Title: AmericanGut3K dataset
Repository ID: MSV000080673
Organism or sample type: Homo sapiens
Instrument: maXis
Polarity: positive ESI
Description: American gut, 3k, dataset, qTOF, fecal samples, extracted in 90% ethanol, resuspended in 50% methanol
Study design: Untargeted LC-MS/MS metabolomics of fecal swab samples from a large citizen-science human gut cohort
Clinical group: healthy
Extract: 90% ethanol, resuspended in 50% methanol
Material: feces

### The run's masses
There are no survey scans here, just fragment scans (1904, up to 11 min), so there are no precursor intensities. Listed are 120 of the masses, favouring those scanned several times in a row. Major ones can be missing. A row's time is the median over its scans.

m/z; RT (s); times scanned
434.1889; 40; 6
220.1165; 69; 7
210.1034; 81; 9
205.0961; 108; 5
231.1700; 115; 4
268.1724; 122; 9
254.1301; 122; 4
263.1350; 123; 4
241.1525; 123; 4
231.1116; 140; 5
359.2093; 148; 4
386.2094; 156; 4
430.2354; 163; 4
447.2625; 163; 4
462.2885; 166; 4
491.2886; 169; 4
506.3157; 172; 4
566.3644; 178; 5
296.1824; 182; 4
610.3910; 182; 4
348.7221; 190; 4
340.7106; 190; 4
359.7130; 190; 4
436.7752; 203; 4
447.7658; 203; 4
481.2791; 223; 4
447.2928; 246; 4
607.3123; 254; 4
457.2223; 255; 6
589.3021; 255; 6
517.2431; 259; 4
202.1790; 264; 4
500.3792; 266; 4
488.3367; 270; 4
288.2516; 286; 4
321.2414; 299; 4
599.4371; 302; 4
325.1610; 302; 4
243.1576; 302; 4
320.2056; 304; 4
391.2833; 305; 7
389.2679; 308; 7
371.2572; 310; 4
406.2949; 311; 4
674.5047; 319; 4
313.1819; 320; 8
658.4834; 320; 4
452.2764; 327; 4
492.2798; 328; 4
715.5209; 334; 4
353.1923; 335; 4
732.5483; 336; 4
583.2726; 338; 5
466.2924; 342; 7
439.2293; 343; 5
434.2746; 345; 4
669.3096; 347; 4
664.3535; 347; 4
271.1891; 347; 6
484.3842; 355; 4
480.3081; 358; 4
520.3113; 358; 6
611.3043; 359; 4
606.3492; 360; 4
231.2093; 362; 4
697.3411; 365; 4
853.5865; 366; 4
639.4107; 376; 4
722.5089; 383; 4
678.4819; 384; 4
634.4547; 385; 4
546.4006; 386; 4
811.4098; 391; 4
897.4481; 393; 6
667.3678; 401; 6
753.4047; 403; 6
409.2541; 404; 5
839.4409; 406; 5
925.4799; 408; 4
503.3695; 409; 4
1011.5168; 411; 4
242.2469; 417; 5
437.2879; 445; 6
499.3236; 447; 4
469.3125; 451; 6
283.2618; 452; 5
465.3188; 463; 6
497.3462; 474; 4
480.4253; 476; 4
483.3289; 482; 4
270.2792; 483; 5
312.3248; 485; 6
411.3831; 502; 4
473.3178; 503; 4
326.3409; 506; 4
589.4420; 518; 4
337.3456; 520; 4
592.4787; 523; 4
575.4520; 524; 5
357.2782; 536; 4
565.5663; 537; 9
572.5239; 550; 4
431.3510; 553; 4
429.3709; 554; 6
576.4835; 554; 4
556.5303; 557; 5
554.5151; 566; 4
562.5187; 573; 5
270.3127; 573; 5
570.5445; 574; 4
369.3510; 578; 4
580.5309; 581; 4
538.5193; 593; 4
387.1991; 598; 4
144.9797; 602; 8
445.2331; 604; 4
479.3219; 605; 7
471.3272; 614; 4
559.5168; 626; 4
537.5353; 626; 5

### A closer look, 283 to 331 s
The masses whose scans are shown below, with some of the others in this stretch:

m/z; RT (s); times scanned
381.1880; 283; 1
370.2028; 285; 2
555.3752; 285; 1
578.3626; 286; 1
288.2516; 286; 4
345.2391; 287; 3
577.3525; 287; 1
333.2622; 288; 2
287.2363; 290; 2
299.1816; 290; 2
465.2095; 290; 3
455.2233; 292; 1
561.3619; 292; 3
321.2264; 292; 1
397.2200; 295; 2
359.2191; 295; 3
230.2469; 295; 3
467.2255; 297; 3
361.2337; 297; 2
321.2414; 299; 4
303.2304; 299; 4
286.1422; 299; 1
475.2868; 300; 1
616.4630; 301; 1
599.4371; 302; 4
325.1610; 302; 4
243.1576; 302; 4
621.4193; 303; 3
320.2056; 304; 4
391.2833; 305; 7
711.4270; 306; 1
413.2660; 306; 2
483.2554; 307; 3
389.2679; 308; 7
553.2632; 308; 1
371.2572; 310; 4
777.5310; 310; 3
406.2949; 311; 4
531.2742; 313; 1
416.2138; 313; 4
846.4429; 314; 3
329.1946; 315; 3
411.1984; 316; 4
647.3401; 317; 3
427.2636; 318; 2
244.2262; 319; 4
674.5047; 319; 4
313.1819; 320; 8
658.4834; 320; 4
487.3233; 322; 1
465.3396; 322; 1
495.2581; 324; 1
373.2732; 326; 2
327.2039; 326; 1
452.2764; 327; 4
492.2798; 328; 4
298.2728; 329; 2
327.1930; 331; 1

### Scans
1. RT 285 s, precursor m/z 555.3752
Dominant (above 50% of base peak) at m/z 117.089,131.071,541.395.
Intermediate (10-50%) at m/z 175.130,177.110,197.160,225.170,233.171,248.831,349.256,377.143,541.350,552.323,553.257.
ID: Ion formula probably C27H55O11+. A better scan would help confirm this. Much of the strong signal is not assigned to this ion.

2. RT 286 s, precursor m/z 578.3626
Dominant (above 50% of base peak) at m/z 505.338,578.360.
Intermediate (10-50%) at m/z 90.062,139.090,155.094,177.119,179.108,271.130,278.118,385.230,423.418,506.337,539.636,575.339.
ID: Not annotated.

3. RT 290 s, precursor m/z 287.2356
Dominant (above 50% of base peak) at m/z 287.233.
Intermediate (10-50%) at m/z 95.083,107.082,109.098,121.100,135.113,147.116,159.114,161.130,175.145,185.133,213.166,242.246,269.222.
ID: Small ions: 147.116 C11H15+.

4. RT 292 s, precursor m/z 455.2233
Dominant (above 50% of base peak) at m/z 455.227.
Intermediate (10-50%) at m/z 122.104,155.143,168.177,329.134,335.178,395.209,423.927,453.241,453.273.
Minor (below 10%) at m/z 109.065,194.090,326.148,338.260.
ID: Small ions: 155.143 C10H19O+, 109.065 C7H9O+.

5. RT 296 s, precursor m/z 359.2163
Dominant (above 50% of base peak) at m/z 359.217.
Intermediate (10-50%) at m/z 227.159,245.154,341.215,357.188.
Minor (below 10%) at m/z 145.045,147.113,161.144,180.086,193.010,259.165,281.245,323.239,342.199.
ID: Mass differences fit HCl to 323.239.

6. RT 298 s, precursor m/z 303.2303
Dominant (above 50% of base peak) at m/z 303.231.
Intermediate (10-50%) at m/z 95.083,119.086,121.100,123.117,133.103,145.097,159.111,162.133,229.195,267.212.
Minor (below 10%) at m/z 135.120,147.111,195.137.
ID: Ion formula probably C20H31O2+.

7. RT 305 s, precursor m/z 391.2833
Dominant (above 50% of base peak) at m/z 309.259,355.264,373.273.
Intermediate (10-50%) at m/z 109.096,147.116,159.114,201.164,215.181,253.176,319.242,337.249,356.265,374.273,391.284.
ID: Tentatively 12-Ketolithocholic acid, CC(CCC(=O)O)C1CCC2C3CCC4CC(O)CCC4(C)C3CC(=O)C12C (C24H38O4, [M+H]+). Estimated probability 0.57. Likely class: Steroids and steroid derivatives.
Structure candidates for C24H38O4 [M+H]+, most likely first: 12-Ketolithocholic acid, CC(CCC(=O)O)C1CCC2C3CCC4CC(O)CCC4(C)C3CC(=O)C12C: 0.57 | CC(CCC(=O)O)C1CCC2C3CCC4CCCCC4(C)C3C(=O)C(O)C12C: 0.07 | 3beta-Hydroxy-11-oxo-5beta-cholan-24-oic Acid, CC(CCC(=O)O)C1CCC2C3CCC4CC(O)CCC4(C)C3C(=O)CC12C: 0.04 | 3a,7k-chenodeoxy-cholic-acid, CC(CCC(=O)O)C1CCC2C3C(=O)CC4CC(O)CCC4(C)C3CCC12C: 0.04 | 7beta-Hydroxy-12-oxo-5beta-cholan-24-oic Acid, CC(CCC(=O)O)C1CCC2C3C(O)CC4CCCCC4(C)C3CC(=O)C12C: 0.04 | not listed: 0.24
Annotated peaks: 391.284 = C24H39O4+ (precursor) | 373.273 = C24H37O3+ loss of H2O | 355.264 = C24H35O2+ loss of 2 H2O | 319.242 = C24H31+ | 309.259 = C23H33+ | 201.164 = C15H21+ loss of C9H18O4 | 147.116 = C11H15+

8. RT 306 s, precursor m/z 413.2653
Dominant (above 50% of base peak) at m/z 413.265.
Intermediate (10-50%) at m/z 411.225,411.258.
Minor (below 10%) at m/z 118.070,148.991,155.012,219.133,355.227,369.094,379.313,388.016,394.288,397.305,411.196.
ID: Comes out with scan 7, and the two masses fit one molecule, C24H38O4, as [M+H]+ there and [M+Na]+ here. That would make the ion C24H38NaO4+.

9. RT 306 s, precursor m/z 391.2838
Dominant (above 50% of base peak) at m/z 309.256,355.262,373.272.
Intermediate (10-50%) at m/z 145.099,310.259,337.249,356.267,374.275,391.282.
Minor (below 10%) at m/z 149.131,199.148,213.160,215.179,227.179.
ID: The ion is C24H39O4+. Estimated probability 0.98. Likely class: Steroids and steroid derivatives. A better scan would help confirm this.
Structure candidates for C24H38O4 [M+H]+, most likely first: 12-Ketolithocholic acid, CC(CCC(=O)O)C1CCC2C3CCC4CC(O)CCC4(C)C3CC(=O)C12C: 0.09 | 3beta-Hydroxy-11-oxo-5beta-cholan-24-oic Acid, CC(CCC(=O)O)C1CCC2C3CCC4CC(O)CCC4(C)C3C(=O)CC12C: 0.08 | 7beta-Hydroxy-12-oxo-5beta-cholan-24-oic Acid, CC(CCC(=O)O)C1CCC2C3C(O)CC4CCCCC4(C)C3CC(=O)C12C: 0.03 | not listed: 0.80
Annotated peaks: 391.282 = C24H39O4+ (precursor) | 373.272 = C24H37O3+ loss of H2O | 355.262 = C24H35O2+ loss of 2 H2O | 309.256 = C23H33+ | 227.179 = C17H23+ loss of C7H16O4 | 215.179 = C16H23+ loss of C8H16O4 | 199.148 = C15H19+ loss of C9H20O4 | 149.131 = C11H17+

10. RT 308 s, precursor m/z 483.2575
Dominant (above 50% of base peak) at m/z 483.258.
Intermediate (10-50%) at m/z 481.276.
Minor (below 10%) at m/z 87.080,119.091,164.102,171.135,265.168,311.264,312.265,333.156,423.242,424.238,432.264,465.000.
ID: Unassigned.

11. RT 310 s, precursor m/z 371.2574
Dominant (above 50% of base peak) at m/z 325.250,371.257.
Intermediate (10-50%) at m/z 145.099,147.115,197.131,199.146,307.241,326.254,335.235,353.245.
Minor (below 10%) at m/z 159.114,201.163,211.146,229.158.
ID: The ion is C24H35O3+. Possibly formed in the source.

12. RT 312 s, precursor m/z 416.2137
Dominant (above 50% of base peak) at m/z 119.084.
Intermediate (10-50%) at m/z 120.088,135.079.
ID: Ion formula probably C17H30N5O7+. This spectrum alone may not be enough to confirm it.

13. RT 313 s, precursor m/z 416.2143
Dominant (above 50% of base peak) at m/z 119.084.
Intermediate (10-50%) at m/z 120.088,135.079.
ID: Ion formula probably C17H30N5O7+. This spectrum alone may not be enough to confirm it.

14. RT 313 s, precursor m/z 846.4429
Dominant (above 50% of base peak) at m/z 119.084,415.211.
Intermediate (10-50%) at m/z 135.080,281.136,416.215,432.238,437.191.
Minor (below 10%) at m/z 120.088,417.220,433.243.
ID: Ion formula probably C48H64NO12+. Another ion of the same compound would help confirm this. Estimated probability 0.75.
Annotated peaks: 437.191 = C33H25O+ | 432.238 = C24H34NO6+ | 415.211 = C24H31O6+ | 281.136 = C15H21O5+ | 135.080 = C9H11O+

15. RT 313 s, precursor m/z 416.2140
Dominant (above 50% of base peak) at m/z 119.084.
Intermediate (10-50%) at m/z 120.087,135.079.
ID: Ion formula probably C17H30N5O7+. This spectrum alone may not be enough to confirm it. Estimated probability 0.55.
Annotated peaks: 135.079 = C7H9N3+• | 119.084 = C9H11+

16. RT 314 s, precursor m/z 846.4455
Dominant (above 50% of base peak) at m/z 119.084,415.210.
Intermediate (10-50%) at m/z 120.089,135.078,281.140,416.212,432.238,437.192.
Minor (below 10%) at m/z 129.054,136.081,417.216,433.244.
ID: Ion formula probably C48H64NO12+. Another ion of the same compound would help confirm this. Estimated probability 0.71.
Annotated peaks: 437.192 = C33H25O+ | 432.238 = C24H34NO6+ | 415.210 = C24H31O6+ | 281.140 = C18H19NO2+• | 129.054 = C6H9O3+

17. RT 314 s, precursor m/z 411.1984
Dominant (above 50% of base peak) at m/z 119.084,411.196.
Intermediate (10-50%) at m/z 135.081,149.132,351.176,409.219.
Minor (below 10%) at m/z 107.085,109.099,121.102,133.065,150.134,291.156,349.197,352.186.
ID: Ion C19H32NaO8+, likely [M+Na]+ of C19H32O8; structure open. Estimated probability 0.87.
Annotated peaks: 411.196 = C19H32NaO8+ (precursor) | 351.176 = C17H28NaO6+ loss of C2H4O2 | 349.197 = C18H30NaO5+ loss of CH2O3 | 291.156 = C15H24NaO4+ loss of C4H8O4 | 149.132 = C11H17+ | 133.065 = C9H9O+ | 107.085 = C8H11+

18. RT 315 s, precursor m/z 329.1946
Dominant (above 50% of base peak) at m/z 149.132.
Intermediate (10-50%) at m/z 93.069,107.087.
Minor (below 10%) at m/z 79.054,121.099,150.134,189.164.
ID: Ion C17H29O6+, likely [M+H]+ of C17H28O6; structure open. A better scan would help confirm this. Estimated probability 0.73.
Annotated peaks: 189.164 = C14H21+ loss of C3H8O6 | 149.132 = C11H17+ loss of C6H12O6 | 93.069 = C7H9+ | 79.054 = C6H7+

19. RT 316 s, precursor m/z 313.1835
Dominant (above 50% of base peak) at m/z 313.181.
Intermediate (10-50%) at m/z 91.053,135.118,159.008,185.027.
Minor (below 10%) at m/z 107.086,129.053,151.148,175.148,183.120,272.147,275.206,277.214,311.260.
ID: Ion formula probably C17H29O3S+. A better scan would help confirm this.

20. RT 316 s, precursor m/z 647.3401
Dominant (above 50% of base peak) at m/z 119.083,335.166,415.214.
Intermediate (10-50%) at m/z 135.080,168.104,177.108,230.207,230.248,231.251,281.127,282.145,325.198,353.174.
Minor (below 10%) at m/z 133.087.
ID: Ion formula probably C35H51O11+. A better scan would help confirm this. Estimated probability 0.67.
Annotated peaks: 415.214 = C17H35O11+ | 353.174 = C22H25O4+ | 335.166 = C22H23O3+ | 325.198 = C18H29O5+ | 282.145 = C15H22O5+• | 135.080 = C9H11O+

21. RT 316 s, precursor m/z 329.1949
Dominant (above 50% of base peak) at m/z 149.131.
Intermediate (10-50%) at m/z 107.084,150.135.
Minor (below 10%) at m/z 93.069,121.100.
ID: Ion formula probably C17H29O6+. A better scan would help confirm this. Much of the strong signal is not assigned to this ion.

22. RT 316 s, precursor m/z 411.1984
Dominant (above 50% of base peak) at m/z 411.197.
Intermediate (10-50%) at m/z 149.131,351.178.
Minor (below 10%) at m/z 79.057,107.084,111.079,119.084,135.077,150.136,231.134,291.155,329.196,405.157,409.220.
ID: Ion formula probably C19H32NaO8+. A better scan would help confirm this. Estimated probability 0.82.
Annotated peaks: 411.197 = C19H32NaO8+ (precursor) | 351.178 = C17H28NaO6+ loss of C2H4O2 | 329.196 = C17H29O6+ loss of C2H3NaO2 | 291.155 = C15H24NaO4+ loss of C4H8O4 | 231.134 = C13H20NaO2+ loss of C6H12O6 | 149.131 = C11H17+

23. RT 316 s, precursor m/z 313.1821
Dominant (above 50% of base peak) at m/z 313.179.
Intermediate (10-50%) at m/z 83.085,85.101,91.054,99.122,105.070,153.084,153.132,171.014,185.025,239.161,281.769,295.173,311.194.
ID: Small ions: 105.070 C8H9+, 91.054 C7H7+, 85.101 C6H13+, 83.085 C6H11+.

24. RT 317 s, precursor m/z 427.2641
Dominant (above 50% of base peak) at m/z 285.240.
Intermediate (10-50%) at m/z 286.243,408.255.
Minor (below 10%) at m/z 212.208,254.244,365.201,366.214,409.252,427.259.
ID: Candidate ion formulas, none certain: C22H39N2O4S+, score 0.09.

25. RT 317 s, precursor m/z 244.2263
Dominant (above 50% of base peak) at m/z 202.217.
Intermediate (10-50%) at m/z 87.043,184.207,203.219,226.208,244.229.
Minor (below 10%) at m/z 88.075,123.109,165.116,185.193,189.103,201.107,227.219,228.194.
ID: The ion is C14H30NO2+. A better scan would help confirm this. Estimated probability 0.94.
Annotated peaks: 244.229 = C14H30NO2+ (precursor) | 228.194 = C13H26NO2+ loss of CH4 | 202.217 = C12H28NO+ loss of C2H2O | 88.075 = C4H10NO+ loss of C10H20O | 87.043 = C4H7O2+ loss of C10H23N

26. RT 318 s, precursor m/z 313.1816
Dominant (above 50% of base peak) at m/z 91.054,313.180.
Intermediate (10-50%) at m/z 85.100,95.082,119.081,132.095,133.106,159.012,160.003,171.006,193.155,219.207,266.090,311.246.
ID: Ion formula probably C20H25O3+. A better scan would help confirm this. Much of the strong signal is not assigned to this ion.

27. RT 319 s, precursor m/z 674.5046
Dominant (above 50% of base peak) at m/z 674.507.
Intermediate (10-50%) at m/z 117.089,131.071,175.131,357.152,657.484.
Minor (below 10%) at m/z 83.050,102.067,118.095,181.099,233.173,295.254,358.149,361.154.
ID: The ion is C33H72NO12+. A better scan would help confirm this.

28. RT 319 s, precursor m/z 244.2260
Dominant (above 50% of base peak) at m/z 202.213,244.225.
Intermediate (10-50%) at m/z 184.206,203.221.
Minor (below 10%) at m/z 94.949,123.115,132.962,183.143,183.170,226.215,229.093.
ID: The ion is C14H30NO2+. A better scan would help confirm this.

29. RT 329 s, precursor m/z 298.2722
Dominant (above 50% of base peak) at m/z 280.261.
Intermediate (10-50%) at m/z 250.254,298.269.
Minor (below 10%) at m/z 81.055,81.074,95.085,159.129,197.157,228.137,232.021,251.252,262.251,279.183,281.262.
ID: Ion formula probably C18H36NO2+. A better scan would help confirm this.

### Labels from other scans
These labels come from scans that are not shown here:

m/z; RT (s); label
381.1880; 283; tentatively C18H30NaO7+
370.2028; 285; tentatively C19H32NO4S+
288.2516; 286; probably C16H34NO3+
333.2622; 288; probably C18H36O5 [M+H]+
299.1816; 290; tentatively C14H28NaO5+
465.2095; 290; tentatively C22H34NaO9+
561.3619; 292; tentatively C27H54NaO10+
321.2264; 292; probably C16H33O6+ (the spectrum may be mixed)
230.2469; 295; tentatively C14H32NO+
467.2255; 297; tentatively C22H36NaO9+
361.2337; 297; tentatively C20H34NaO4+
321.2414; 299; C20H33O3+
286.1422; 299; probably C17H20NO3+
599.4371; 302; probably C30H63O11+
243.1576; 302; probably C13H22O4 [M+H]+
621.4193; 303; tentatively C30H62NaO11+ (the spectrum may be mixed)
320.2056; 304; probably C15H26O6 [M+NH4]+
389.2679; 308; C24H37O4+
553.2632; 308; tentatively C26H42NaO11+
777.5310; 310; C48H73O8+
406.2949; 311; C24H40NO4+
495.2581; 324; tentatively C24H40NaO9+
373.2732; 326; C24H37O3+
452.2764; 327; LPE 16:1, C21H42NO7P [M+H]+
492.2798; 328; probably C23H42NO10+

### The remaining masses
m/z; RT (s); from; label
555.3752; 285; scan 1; tentatively C27H55O11+ (the spectrum may be mixed)
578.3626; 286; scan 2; unlabelled
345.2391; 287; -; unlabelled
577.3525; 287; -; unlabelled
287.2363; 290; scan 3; unlabelled
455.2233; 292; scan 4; unlabelled
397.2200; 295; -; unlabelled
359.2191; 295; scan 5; unlabelled
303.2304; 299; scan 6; tentatively C20H31O2+
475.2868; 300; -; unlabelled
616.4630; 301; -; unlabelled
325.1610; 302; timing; probably [M+Na]+ of the molecule that gives 320.2056 (C15H26O6)
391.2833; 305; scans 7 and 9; tentatively 12-Ketolithocholic acid, C24H38O4 [M+H]+
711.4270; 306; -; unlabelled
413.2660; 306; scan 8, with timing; probably [M+Na]+ of the molecule that gives 391.2833 (tentatively 12-Ketolithocholic acid)
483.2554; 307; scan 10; unlabelled
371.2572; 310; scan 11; probably C24H35O3+
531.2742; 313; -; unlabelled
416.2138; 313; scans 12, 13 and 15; tentatively C17H30N5O7+
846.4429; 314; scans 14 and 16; tentatively C48H64NO12+
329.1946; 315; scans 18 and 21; probably C17H28O6 [M+H]+
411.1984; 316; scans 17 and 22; probably C19H32O8 [M+Na]+
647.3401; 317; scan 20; tentatively C35H51O11+
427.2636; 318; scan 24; unlabelled
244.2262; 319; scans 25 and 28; probably C14H30NO2+
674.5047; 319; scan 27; probably C33H72NO12+
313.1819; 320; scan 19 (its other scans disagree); tentatively C17H29O3S+
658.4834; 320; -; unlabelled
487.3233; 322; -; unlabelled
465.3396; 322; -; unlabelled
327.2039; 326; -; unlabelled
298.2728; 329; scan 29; tentatively C18H36NO2+
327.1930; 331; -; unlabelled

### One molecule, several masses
- At 304 s, 2 masses probably come from one molecule, C15H26O6: 320.2056 [M+NH4]+ and 325.1610 [M+Na]+.
- At 305 s, 2 masses probably come from one molecule, tentatively 12-Ketolithocholic acid (C24H38O4): 391.2833 [M+H]+ and 413.2660 [M+Na]+.